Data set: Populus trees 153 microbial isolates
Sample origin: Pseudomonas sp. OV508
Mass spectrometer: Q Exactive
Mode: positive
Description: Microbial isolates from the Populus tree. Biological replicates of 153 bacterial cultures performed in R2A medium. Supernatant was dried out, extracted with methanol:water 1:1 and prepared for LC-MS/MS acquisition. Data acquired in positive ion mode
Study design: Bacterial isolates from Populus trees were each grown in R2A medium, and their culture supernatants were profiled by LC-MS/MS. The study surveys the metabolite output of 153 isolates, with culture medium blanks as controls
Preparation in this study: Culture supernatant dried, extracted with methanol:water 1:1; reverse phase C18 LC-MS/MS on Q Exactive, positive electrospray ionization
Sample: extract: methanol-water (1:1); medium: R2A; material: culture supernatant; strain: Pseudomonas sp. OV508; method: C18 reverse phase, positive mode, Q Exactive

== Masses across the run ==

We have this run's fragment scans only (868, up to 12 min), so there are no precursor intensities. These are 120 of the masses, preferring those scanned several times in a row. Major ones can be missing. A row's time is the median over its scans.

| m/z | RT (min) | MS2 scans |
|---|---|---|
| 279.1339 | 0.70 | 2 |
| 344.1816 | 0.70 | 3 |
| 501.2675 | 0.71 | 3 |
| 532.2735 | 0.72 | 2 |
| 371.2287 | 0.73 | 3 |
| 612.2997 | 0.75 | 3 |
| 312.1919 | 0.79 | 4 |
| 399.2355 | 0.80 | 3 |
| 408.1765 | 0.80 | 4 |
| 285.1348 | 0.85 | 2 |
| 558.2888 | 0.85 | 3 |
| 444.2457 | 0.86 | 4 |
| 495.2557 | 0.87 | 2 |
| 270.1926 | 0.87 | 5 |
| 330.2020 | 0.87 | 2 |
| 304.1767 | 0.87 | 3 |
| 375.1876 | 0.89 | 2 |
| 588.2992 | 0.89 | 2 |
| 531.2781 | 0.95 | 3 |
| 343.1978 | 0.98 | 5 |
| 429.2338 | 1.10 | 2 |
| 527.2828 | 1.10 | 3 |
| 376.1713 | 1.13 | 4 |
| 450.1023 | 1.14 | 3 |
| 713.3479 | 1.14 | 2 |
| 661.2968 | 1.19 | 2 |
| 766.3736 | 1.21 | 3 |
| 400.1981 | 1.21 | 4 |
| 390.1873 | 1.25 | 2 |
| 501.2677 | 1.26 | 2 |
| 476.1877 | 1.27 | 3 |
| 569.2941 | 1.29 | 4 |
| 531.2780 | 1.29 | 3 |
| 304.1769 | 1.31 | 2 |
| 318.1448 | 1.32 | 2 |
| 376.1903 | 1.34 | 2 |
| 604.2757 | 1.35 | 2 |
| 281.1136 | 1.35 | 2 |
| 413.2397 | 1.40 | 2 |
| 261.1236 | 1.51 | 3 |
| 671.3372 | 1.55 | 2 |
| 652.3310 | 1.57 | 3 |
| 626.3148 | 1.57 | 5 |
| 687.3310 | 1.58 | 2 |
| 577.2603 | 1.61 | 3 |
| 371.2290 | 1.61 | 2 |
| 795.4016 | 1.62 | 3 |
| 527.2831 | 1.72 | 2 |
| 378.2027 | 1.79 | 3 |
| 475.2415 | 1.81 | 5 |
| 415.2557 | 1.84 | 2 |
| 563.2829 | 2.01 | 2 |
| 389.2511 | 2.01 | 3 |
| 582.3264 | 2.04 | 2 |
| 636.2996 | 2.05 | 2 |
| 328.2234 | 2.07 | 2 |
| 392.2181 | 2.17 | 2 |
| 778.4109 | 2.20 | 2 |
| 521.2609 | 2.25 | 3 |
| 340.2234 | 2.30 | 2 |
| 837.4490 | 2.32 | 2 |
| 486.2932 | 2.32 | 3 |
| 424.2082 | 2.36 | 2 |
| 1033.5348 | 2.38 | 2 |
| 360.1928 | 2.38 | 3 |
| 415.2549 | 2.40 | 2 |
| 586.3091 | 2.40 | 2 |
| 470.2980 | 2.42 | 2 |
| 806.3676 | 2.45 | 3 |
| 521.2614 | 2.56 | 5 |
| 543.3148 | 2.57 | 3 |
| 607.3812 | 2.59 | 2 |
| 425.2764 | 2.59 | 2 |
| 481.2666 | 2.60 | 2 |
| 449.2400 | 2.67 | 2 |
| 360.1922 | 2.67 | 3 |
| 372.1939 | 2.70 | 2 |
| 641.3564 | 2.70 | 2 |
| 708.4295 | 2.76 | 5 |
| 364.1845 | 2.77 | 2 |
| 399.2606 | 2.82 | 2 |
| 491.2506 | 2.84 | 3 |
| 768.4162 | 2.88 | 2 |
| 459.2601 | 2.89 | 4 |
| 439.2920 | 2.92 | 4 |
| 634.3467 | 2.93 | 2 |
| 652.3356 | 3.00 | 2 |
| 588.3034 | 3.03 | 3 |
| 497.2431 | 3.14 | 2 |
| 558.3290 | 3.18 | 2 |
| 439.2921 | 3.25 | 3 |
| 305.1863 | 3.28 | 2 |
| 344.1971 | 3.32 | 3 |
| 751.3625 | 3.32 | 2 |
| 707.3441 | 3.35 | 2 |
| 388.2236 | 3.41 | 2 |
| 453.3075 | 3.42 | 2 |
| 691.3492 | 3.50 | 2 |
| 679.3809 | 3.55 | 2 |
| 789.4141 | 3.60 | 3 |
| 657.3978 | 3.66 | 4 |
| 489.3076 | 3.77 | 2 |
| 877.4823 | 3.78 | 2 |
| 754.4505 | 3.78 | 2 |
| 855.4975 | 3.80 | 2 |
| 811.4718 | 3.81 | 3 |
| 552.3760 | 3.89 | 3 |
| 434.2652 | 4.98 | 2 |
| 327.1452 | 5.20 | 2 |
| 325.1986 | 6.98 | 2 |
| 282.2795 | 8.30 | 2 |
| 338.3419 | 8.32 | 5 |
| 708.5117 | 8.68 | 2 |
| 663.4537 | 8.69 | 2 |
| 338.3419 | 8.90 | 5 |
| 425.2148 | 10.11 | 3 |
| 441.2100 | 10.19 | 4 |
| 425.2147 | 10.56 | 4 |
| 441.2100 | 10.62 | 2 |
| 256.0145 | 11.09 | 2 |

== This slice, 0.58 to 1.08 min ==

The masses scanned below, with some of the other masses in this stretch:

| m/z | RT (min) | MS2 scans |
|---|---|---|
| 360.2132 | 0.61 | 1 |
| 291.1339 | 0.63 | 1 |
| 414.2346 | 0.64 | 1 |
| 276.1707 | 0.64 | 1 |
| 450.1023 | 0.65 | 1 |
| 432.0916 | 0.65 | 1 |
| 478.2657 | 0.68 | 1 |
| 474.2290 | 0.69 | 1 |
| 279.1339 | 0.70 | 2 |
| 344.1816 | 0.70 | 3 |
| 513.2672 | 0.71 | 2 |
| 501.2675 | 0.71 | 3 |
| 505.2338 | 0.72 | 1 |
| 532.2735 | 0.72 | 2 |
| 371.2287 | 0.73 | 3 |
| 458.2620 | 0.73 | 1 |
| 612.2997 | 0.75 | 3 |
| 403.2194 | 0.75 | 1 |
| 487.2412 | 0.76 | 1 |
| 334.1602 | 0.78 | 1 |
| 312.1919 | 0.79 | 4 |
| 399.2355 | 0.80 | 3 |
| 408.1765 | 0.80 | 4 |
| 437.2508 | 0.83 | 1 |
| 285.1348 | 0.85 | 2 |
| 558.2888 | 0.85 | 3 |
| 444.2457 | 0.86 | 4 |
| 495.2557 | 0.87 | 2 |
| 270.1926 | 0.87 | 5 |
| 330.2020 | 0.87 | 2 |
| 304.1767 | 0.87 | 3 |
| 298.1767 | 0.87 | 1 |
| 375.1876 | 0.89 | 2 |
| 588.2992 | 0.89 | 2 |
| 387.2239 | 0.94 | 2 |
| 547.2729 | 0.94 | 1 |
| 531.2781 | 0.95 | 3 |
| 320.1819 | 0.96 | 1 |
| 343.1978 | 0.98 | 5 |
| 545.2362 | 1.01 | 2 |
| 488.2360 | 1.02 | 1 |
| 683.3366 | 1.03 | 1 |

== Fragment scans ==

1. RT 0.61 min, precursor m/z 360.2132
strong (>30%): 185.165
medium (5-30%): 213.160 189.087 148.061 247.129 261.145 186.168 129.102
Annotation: Ion C16H30N3O6+, likely [M+H]+ of C16H29N3O6; structure open. (p = 0.99). Likely class: Polypeptides.
Assigned peaks:
- 261.145 C11H21N2O5+ (loss of C5H9NO)
- 247.129 C10H19N2O5+
- 213.160 C11H21N2O2+
- 189.087 C7H13N2O4+
- 185.165 C10H21N2O+
- 148.061 C5H10NO4+
Possible structures for C16H29N3O6 [M+H]+ (probability):
- Leu-Val-Glu, CC(C)CC(N)C(=O)NC(C(=O)NC(CCC(=O)O)C(=O)O)C(C)C, p=7%
- Ile-Val-Glu, CCC(C)C(N)C(=O)NC(C(=O)NC(CCC(=O)O)C(=O)O)C(C)C, p=5%
- something else, p=88%

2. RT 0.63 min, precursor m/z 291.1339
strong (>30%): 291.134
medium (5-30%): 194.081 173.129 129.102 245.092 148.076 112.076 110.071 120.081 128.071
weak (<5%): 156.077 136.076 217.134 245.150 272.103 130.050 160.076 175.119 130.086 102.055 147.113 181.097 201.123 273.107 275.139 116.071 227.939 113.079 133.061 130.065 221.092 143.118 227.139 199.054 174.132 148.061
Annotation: Ion C15H19N2O4+, likely [M+H]+ of C15H18N2O4; structure open. A better scan would help confirm this. (p = 0.85).
Assigned peaks:
- 291.134 C15H19N2O4+ (precursor)
- 245.092 C13H13N2O3+ (loss of C2H6O)
- 221.092 C11H13N2O3+ (loss of C4H6O)
- 217.134 C13H17N2O+ (loss of C2H2O3)
- 194.081 C10H12NO3+ (loss of C5H7NO)
- 181.097 C9H13N2O2+
- 160.076 C10H10NO+
- 148.076 C9H10NO+
- 148.061 C5H10NO4+
- 143.118 C7H15N2O+
- 136.076 C8H10NO+
- 133.061 C4H9N2O3+
- 130.086 C6H12NO2+
- 130.065 C9H8N+
- 130.050 C5H8NO3+
- 128.071 C6H10NO2+
- 116.071 C5H10NO2+
- 112.076 C6H10NO+
- 102.055 C4H8NO2+
Possible structures for C15H18N2O4 [M+H]+ (probability):
- 2-(butanoylamino)-3-(5-hydroxy-1H-indol-3-yl)propanoic acid, CCCC(=O)NC(Cc1c[nH]c2ccc(O)cc12)C(=O)O, p=23%
- something else, p=77%

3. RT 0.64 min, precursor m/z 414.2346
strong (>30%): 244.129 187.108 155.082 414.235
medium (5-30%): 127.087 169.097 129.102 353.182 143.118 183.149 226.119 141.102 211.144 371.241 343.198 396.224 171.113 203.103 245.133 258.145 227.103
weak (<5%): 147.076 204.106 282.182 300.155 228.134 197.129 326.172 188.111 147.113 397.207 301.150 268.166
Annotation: Likely CC(N)C(=O)NC(C(=O)NCC(=O)N1CCCC1C(=O)NC(C)C(=O)O)C(C)C or a close isomer (C18H31N5O6, [M+H]+). (p = 0.70).
Assigned peaks:
- 414.235 C18H32N5O6+ (precursor)
- 396.224 C18H30N5O5+ (loss of H2O)
- 353.182 C16H25N4O5+ (loss of C2H7NO)
- 343.198 C15H27N4O5+ (loss of C3H5NO)
- 300.155 C13H22N3O5+
- 282.182 C14H24N3O3+
- 258.145 C11H20N3O4+
- 244.129 C10H18N3O4+
- 227.103 C10H15N2O4+
- 226.119 C10H16N3O3+
- 211.144 C11H19N2O2+
- 203.103 C8H15N2O4+
- 187.108 C8H15N2O3+
- 183.149 C10H19N2O+
- 171.113 C8H15N2O2+
- 169.097 C8H13N2O2+
- 155.082 C7H11N2O2+
- 147.076 C5H11N2O3+
- 143.118 C7H15N2O+
- 141.102 C7H13N2O+
- 127.087 C6H11N2O+

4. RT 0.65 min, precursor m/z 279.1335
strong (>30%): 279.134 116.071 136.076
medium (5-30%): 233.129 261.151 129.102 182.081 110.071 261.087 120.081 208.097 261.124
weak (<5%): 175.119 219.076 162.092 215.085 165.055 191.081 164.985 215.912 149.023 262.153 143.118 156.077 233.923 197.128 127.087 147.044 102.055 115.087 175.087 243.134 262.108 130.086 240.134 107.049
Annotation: [M+H]+ of C14H18N2O4; a weak lead is tyrosyl-proline, NC(Cc1ccc(O)cc1)C(=O)N1CCCC1C(=O)O or something close to it. (p = 0.57).
Assigned peaks:
- 279.134 C14H19N2O4+ (precursor)
- 261.124 C14H17N2O3+ (loss of H2O)
- 233.129 C13H17N2O2+ (loss of CH2O2)
- 219.076 C11H11N2O3+ (loss of C3H8O)
- 208.097 C11H14NO3+ (loss of C3H5NO)
- 197.128 C10H17N2O2+ (loss of C4H2O2)
- 191.081 C10H11N2O2+ (loss of C4H8O2)
- 182.081 C9H12NO3+ (loss of C5H7NO)
- 175.087 C10H11N2O+
- 165.055 C9H9O3+
- 162.092 C10H12NO+
- 149.023 C8H5O3+
- 147.044 C9H7O2+
- 143.118 C7H15N2O+
- 136.076 C8H10NO+
- 127.087 C6H11N2O+
- 116.071 C5H10NO2+
- 115.087 C5H11N2O+
- 102.055 C4H8NO2+
Possible structures for C14H18N2O4 [M+H]+ (probability):
- tyrosyl-proline, NC(Cc1ccc(O)cc1)C(=O)N1CCCC1C(=O)O, p=21%
- something else, p=79%

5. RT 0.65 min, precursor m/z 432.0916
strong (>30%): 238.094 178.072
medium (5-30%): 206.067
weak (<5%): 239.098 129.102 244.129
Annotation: Best ion formula, uncertain: C14H19N5O9P+. (p = 0.64).
Assigned peaks:
- 238.094 C9H12N5O3+
- 206.067 C8H8N5O2+
- 178.072 C7H8N5O+
Possible structures for C14H18N5O9P [M+H]+ (probability):
- COC(=O)C(C)Nc1nc2c(ncn2C2OC3COP(=O)(O)OC3C2O)c(=O)[nH]1 (in silico), p=12%
- something else, p=88%

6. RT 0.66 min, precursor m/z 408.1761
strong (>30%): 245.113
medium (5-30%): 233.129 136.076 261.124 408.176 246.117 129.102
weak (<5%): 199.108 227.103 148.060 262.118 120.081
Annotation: Likely Tyr-Pro-Glu, NC(Cc1ccc(O)cc1)C(=O)N1CCCC1C(=O)NC(CCC(=O)O)C(=O)O or a close isomer (C19H25N3O7, [M+H]+). (p = 0.75).
Assigned peaks:
- 408.176 C19H26N3O7+ (precursor)
- 261.124 C14H17N2O3+
- 245.113 C10H17N2O5+
- 233.129 C13H17N2O2+
- 227.103 C10H15N2O4+
- 199.108 C9H15N2O3+
- 136.076 C8H10NO+

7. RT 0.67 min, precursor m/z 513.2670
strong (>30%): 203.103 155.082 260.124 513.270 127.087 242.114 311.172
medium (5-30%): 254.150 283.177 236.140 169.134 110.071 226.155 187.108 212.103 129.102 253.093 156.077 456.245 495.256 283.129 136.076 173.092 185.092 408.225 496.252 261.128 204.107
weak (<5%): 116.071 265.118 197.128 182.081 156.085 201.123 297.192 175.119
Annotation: Likely CC(C)C(NC(=O)C1CCCN1C(=O)CN)C(=O)NCC(=O)N1CCCC1C(=O)NC(CO)C(=O)O or a close isomer (C22H36N6O8, [M+H]+). (p = 0.70). Likely class: Polypeptides.
Assigned peaks:
- 513.270 C22H37N6O8+ (precursor)
- 495.256 C22H35N6O7+ (loss of H2O)
- 456.245 C20H34N5O7+ (loss of C2H3NO)
- 408.225 C19H30N5O5+
- 283.177 C13H23N4O3+
- 283.129 C13H19N2O5+
- 265.118 C13H17N2O4+
- 260.124 C10H18N3O5+
- 254.150 C12H20N3O3+
- 253.093 C10H13N4O4+
- 242.114 C10H16N3O4+
- 236.140 C12H18N3O2+
- 226.155 C11H20N3O2+
- 212.103 C9H14N3O3+
- 203.103 C8H15N2O4+
- 197.128 C10H17N2O2+
- 187.108 C8H15N2O3+
- 185.092 C8H13N2O3+
- 182.081 C9H12NO3+
- 173.092 C7H13N2O3+
- 169.134 C9H17N2O+
- 156.077 C6H10N3O2+
- 155.082 C7H11N2O2+
- 136.076 C8H10NO+
- 127.087 C6H11N2O+
- 116.071 C5H10NO2+
- 110.071 C5H8N3+

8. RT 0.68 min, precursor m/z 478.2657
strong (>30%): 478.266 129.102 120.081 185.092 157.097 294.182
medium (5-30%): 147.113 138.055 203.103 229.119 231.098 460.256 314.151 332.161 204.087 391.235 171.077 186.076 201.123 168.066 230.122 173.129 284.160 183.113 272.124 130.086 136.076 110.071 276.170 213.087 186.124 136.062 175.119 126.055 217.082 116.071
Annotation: Best ion formula, uncertain: C23H36N5O6+. (p = 0.87).
Assigned peaks:
- 478.266 C23H36N5O6+ (precursor)
- 460.256 C23H34N5O5+ (loss of H2O)
- 391.235 C20H31N4O4+ (loss of C3H5NO2)
- 332.161 C17H22N3O4+
- 314.151 C17H20N3O3+
- 294.182 C15H24N3O3+
- 284.160 C13H22N3O4+
- 276.170 C15H22N3O2+
- 272.124 C11H18N3O5+
- 231.098 C9H15N2O5+
- 229.119 C10H17N2O4+
- 217.082 C8H13N2O5+
- 213.087 C9H13N2O4+
- 204.087 C8H14NO5+
- 203.103 C8H15N2O4+
- 201.123 C9H17N2O3+
- 186.124 C8H16N3O2+
- 186.076 C8H12NO4+
- 185.092 C8H13N2O3+
- 183.113 C9H15N2O2+
- 175.119 C6H15N4O2+
- 173.129 C8H17N2O2+
- 171.077 C7H11N2O3+
- 168.066 C8H10NO3+
- 157.097 C7H13N2O2+
- 147.113 C6H15N2O2+
- 138.055 C7H8NO2+
- 136.076 C8H10NO+
- 136.062 C5H6N5+
- 130.086 C6H12NO2+
- 126.055 C6H8NO2+
- 116.071 C5H10NO2+
- 110.071 C5H8N3+

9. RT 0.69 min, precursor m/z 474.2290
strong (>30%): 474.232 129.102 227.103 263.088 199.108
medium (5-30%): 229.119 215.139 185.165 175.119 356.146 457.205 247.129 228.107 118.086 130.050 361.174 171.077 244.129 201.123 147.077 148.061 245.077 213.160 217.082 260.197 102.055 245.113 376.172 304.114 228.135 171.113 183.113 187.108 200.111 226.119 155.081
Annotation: Fragments with one fitting formula: 171.113 C8H15N2O2+, 171.077 C7H11N2O3+, 155.081 C7H11N2O2+, 148.061 C5H10NO4+, 147.077 C5H11N2O3+, 130.050 C5H8NO3+, 118.086 C5H12NO2+, 102.055 C4H8NO2+.

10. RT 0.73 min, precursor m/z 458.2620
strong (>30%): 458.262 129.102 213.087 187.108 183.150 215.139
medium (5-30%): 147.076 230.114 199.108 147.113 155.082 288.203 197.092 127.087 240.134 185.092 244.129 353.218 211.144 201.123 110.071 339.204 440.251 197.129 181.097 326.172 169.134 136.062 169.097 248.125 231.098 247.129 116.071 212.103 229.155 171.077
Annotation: Best ion formula, uncertain: C20H36N5O7+. (p = 0.52).
Assigned peaks:
- 458.262 C20H36N5O7+ (precursor)
- 440.251 C20H34N5O6+ (loss of H2O)
- 353.218 C17H29N4O4+
- 339.204 C16H27N4O4+
- 326.172 C15H24N3O5+
- 288.203 C12H26N5O3+
- 248.125 C9H18N3O5+
- 247.129 C10H19N2O5+
- 244.129 C10H18N3O4+
- 240.134 C11H18N3O3+
- 231.098 C9H15N2O5+
- 230.114 C9H16N3O4+
- 229.155 C11H21N2O3+
- 215.139 C10H19N2O3+
- 213.087 C9H13N2O4+
- 212.103 C9H14N3O3+
- 211.144 C11H19N2O2+
- 201.123 C9H17N2O3+
- 199.108 C9H15N2O3+
- 197.129 C10H17N2O2+
- 197.092 C9H13N2O3+
- 187.108 C8H15N2O3+
- 185.092 C8H13N2O3+
- 183.150 C10H19N2O+
- 181.097 C9H13N2O2+
- 171.077 C7H11N2O3+
- 169.134 C9H17N2O+
- 169.097 C8H13N2O2+
- 155.082 C7H11N2O2+
- 147.113 C6H15N2O2+
- 147.076 C5H11N2O3+
- 136.062 C5H6N5+
- 127.087 C6H11N2O+
- 116.071 C5H10NO2+
- 110.071 C5H8N3+

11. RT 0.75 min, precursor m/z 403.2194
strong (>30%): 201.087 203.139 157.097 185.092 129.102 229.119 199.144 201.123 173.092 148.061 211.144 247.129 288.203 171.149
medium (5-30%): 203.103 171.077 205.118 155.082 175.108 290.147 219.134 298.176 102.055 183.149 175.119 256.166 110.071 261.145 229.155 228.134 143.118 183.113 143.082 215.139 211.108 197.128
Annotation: Best ion formula, uncertain: C17H31N4O7+. (p = 0.68).
Assigned peaks:
- 298.176 C14H24N3O4+
- 261.145 C11H21N2O5+
- 256.166 C12H22N3O3+
- 247.129 C10H19N2O5+
- 229.155 C11H21N2O3+
- 229.119 C10H17N2O4+
- 228.134 C10H18N3O3+
- 219.134 C9H19N2O4+
- 215.139 C10H19N2O3+
- 211.144 C11H19N2O2+
- 211.108 C10H15N2O3+
- 205.118 C8H17N2O4+
- 203.139 C9H19N2O3+
- 203.103 C8H15N2O4+
- 201.123 C9H17N2O3+
- 201.087 C8H13N2O4+
- 199.144 C10H19N2O2+
- 197.128 C10H17N2O2+
- 185.092 C8H13N2O3+
- 183.149 C10H19N2O+
- 183.113 C9H15N2O2+
- 175.119 C6H15N4O2+
- 175.108 C7H15N2O3+
- 173.092 C7H13N2O3+
- 171.149 C9H19N2O+
- 171.077 C7H11N2O3+
- 157.097 C7H13N2O2+
- 155.082 C7H11N2O2+
- 148.061 C5H10NO4+
- 143.118 C7H15N2O+
- 143.082 C6H11N2O2+
- 110.071 C5H8N3+
- 102.055 C4H8NO2+
Possible structures for C17H30N4O7 [M+H]+ (probability):
- CC(O)CN1C=CN(CC(=O)O)CCN(CC(=O)O)CCN(CC(=O)O)CC1, p=10%
- CC(O)CN1CCN(CC(=O)O)C=CN(CC(=O)O)CCN(CC(=O)O)CC1, p=7%
- CC(CO)N1CCN(CC(=O)O)C=CN(CC(=O)O)CCN(CC(=O)O)CC1 (in silico), p=5%
- CC(CO)N1C=CN(CC(=O)O)CCN(CC(=O)O)CCN(CC(=O)O)CC1 (in silico), p=3%
- something else, p=75%

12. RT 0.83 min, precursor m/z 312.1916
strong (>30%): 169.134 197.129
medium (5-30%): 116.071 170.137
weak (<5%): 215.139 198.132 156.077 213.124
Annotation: [M+H]+ of C15H25N3O4; a weak lead is Pro-Val-Pro, CC(C)C(NC(=O)C1CCCN1)C(=O)N1CCCC1C(=O)O or something close to it. (p = 0.52).
Assigned peaks:
- 215.139 C10H19N2O3+ (loss of C5H7NO)
- 197.129 C10H17N2O2+
- 169.134 C9H17N2O+
- 116.071 C5H10NO2+
Possible structures for C15H25N3O4 [M+H]+ (probability):
- Pro-Val-Pro, CC(C)C(NC(=O)C1CCCN1)C(=O)N1CCCC1C(=O)O, p=42%
- Val-pro-pro, CC(C)C(N)C(=O)N1CCCC1C(=O)N1CCCC1C(=O)O, p=11%
- something else, p=47%

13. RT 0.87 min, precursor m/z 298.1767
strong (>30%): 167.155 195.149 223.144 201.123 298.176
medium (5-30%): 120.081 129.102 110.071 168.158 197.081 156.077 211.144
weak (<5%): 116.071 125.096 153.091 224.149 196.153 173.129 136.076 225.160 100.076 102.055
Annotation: Best ion formula, uncertain: C14H24N3O4+. (p = 0.52).
Assigned peaks:
- 298.176 C14H24N3O4+ (precursor)
- 223.144 C12H19N2O2+ (loss of C2H5NO2)
- 211.144 C11H19N2O2+ (loss of C3H5NO2)
- 201.123 C9H17N2O3+ (loss of C5H7NO)
- 197.081 C10H13O4+
- 195.149 C11H19N2O+
- 173.129 C8H17N2O2+
- 167.155 C10H19N2+
- 156.077 C6H10N3O2+
- 153.091 C9H13O2+
- 125.096 C8H13O+
- 116.071 C5H10NO2+
- 110.071 C5H8N3+

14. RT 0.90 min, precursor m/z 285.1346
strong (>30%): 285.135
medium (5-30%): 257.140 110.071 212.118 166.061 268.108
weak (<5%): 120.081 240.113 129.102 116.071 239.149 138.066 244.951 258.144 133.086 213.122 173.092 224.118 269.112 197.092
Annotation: [M+H]+ of C15H16N4O2; a weak lead is CYCLO(-HIS-PHE), O=C1NC(Cc2cnc[nH]2)C(=O)NC1Cc1ccccc1 or something close to it. (p = 0.65).
Assigned peaks:
- 285.135 C15H17N4O2+ (precursor)
- 268.108 C15H14N3O2+ (loss of NH3)
- 257.140 C14H17N4O+ (loss of CO)
- 240.113 C14H14N3O+ (loss of CH3NO)
- 224.118 C14H14N3+ (loss of CH3NO2)
- 212.118 C13H14N3+ (loss of C2H3NO2)
- 166.061 C7H8N3O2+
- 138.066 C6H8N3O+
- 116.071 C5H10NO2+
- 110.071 C5H8N3+

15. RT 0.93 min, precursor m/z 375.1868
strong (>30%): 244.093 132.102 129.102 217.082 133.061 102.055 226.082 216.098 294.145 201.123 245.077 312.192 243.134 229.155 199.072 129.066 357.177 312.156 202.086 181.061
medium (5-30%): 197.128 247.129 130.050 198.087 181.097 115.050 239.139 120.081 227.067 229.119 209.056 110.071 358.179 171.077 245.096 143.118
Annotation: [M+H]+ of C15H26N4O7; a weak lead is Glu-Asn-Ile, CCC(C)C(NC(=O)C(CC(N)=O)NC(=O)C(N)CCC(=O)O)C(=O)O or something close to it. (p = 0.50).
Assigned peaks:
- 357.177 C15H25N4O6+ (loss of H2O)
- 312.156 C14H22N3O5+ (loss of CH5NO2)
- 294.145 C14H20N3O4+
- 247.129 C10H19N2O5+
- 245.077 C9H13N2O6+
- 244.093 C9H14N3O5+
- 243.134 C11H19N2O4+
- 239.139 C12H19N2O3+
- 229.155 C11H21N2O3+
- 229.119 C10H17N2O4+
- 227.067 C9H11N2O5+
- 226.082 C9H12N3O4+
- 217.082 C8H13N2O5+
- 216.098 C8H14N3O4+
- 202.086 C12H12NO2+
- 201.123 C9H17N2O3+
- 199.072 C8H11N2O4+
- 198.087 C8H12N3O3+
- 197.128 C10H17N2O2+
- 181.097 C9H13N2O2+
- 181.061 C8H9N2O3+
- 171.077 C7H11N2O3+
- 143.118 C7H15N2O+
- 133.061 C4H9N2O3+
- 132.102 C6H14NO2+
- 130.050 C5H8NO3+
- 129.066 C5H9N2O2+
- 115.050 C4H7N2O2+
- 110.071 C5H8N3+
- 102.055 C4H8NO2+

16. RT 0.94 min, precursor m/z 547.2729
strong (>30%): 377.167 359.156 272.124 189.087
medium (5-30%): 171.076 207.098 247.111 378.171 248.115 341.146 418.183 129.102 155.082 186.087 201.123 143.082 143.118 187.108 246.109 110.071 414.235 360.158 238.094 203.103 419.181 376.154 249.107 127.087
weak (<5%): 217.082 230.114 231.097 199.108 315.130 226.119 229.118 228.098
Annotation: Ion C22H39N6O10+, likely [M+H]+ of C22H38N6O10; structure open. (p = 0.86).
Assigned peaks:
- 418.183 C17H28N3O9+
- 377.167 C14H25N4O8+
- 359.156 C14H23N4O7+
- 341.146 C14H21N4O6+
- 272.124 C11H18N3O5+
- 248.115 C11H14N5O2+
- 247.111 C18H15O+
- 246.109 C9H16N3O5+
- 238.094 C9H12N5O3+
- 231.097 C9H15N2O5+
- 230.114 C9H16N3O4+
- 229.118 C10H17N2O4+
- 228.098 C9H14N3O4+
- 226.119 C10H16N3O3+
- 217.082 C8H13N2O5+
- 207.098 C7H15N2O5+
- 203.103 C8H15N2O4+
- 201.123 C9H17N2O3+
- 199.108 C9H15N2O3+
- 189.087 C7H13N2O4+
- 187.108 C8H15N2O3+
- 186.087 C7H12N3O3+
- 171.076 C7H11N2O3+
- 155.082 C7H11N2O2+
- 143.118 C7H15N2O+
- 143.082 C6H11N2O2+
- 127.087 C6H11N2O+
- 110.071 C5H8N3+

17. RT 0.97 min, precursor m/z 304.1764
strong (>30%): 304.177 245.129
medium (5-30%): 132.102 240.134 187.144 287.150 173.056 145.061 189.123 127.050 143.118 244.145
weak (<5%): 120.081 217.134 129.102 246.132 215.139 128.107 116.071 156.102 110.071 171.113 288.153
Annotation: [M+H]+ of C15H21N5O2; a weak lead is N=C(N)NCCCC1NC(=O)C(Cc2ccccc2)NC1=O or something close to it. (p = 0.61).
Assigned peaks:
- 304.177 C15H22N5O2+ (precursor)
- 287.150 C15H19N4O2+ (loss of NH3)
- 245.129 C14H17N2O2+ (loss of CH5N3)
- 244.145 C14H18N3O+ (loss of CH4N2O)
- 217.134 C13H17N2O+ (loss of C2H5N3O)
- 187.144 C9H19N2O2+
- 143.118 C7H15N2O+
- 132.102 C6H14NO2+
- 128.107 C7H14NO+
- 127.050 C5H7N2O2+
- 116.071 C5H10NO2+

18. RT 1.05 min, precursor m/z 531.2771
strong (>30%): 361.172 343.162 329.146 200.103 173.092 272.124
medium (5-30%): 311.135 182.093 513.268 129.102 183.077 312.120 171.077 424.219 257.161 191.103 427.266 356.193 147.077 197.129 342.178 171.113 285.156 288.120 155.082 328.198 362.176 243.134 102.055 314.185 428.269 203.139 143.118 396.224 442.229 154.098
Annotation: Ion C22H39N6O9+, likely [M+H]+ of C22H38N6O9; structure open. A better scan would help confirm this. (p = 0.84).
Assigned peaks:
- 513.268 C22H37N6O8+ (loss of H2O)
- 442.229 C19H32N5O7+ (loss of C3H7NO2)
- 424.219 C19H30N5O6+
- 361.172 C14H25N4O7+
- 356.193 C15H26N5O5+
- 343.162 C14H23N4O6+
- 342.178 C14H24N5O5+
- 329.146 C13H21N4O6+
- 328.198 C14H26N5O4+
- 314.185 C15H26N2O5+•
- 312.120 C13H18N3O6+
- 311.135 C13H19N4O5+
- 288.120 C11H18N3O6+
- 285.156 C12H21N4O4+
- 272.124 C11H18N3O5+
- 257.161 C11H21N4O3+
- 243.134 C11H19N2O4+
- 203.139 C9H19N2O3+
- 200.103 C8H14N3O3+
- 197.129 C10H17N2O2+
- 191.103 C7H15N2O4+
- 183.077 C8H11N2O3+
- 182.093 C8H12N3O2+
- 173.092 C7H13N2O3+
- 171.113 C8H15N2O2+
- 171.077 C7H11N2O3+
- 155.082 C7H11N2O2+
- 154.098 C7H12N3O+
- 147.077 C5H11N2O3+
- 143.118 C7H15N2O+
- 102.055 C4H8NO2+

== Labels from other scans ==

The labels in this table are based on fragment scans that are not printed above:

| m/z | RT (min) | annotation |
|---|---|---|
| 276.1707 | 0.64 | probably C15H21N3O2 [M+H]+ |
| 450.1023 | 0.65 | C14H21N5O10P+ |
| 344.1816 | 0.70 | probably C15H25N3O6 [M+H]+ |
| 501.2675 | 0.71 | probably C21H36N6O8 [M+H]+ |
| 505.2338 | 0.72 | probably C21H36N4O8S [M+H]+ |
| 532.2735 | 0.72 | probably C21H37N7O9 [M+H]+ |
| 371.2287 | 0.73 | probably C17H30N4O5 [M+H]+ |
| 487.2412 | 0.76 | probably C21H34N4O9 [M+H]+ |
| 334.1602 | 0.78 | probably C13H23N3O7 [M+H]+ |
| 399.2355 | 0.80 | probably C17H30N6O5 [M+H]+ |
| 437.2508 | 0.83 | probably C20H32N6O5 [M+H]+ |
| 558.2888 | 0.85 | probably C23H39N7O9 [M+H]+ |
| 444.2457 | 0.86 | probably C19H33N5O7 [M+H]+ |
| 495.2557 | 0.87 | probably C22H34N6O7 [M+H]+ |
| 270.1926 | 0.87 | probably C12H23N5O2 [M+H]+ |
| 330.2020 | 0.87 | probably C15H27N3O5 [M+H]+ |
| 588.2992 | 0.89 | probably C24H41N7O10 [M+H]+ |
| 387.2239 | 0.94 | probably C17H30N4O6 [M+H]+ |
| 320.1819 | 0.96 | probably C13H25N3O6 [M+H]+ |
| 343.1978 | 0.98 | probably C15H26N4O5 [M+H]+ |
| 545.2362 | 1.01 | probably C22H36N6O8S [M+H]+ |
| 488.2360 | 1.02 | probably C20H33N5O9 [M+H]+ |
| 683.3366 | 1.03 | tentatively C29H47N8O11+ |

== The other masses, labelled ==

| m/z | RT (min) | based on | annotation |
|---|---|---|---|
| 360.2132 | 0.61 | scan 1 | probably C16H29N3O6 [M+H]+ |
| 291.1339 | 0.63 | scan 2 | probably C15H18N2O4 [M+H]+ |
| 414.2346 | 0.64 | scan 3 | likely CC(N)C(=O)NC(C(=O)NCC(=O)N1CCCC1C(=O)NC(C)C(=O)O)C(C)C or an isomer, C18H31N5O6 [M+H]+ |
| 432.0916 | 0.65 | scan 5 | tentatively C14H19N5O9P+ |
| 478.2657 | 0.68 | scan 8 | tentatively C23H36N5O6+ |
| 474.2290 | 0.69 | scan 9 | unknown |
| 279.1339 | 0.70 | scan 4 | tentatively tyrosyl-proline or an isomer, C14H18N2O4 [M+H]+ |
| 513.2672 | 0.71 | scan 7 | likely CC(C)C(NC(=O)C1CCCN1C(=O)CN)C(=O)NCC(=O)N1CCCC1C(=O)NC(CO)C(=O)O or an isomer, C22H36N6O8 [M+H]+ |
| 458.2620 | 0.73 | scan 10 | tentatively C20H36N5O7+ |
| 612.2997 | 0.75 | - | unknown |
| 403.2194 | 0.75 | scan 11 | tentatively C17H31N4O7+ |
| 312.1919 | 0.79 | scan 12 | tentatively Pro-Val-Pro or an isomer, C15H25N3O4 [M+H]+ |
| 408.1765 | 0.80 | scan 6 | likely Tyr-Pro-Glu or an isomer, C19H25N3O7 [M+H]+ |
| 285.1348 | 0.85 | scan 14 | tentatively CYCLO(-HIS-PHE) or an isomer, C15H16N4O2 [M+H]+ |
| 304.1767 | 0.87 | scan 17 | tentatively N=C(N)NCCCC1NC(=O)C(Cc2ccccc2)NC1=O or an isomer, C15H21N5O2 [M+H]+ |
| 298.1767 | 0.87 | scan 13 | tentatively C14H24N3O4+ |
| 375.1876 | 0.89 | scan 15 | tentatively Glu-Asn-Ile or an isomer, C15H26N4O7 [M+H]+ |
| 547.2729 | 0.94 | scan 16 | probably C22H38N6O10 [M+H]+ |
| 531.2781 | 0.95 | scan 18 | probably C22H38N6O9 [M+H]+ |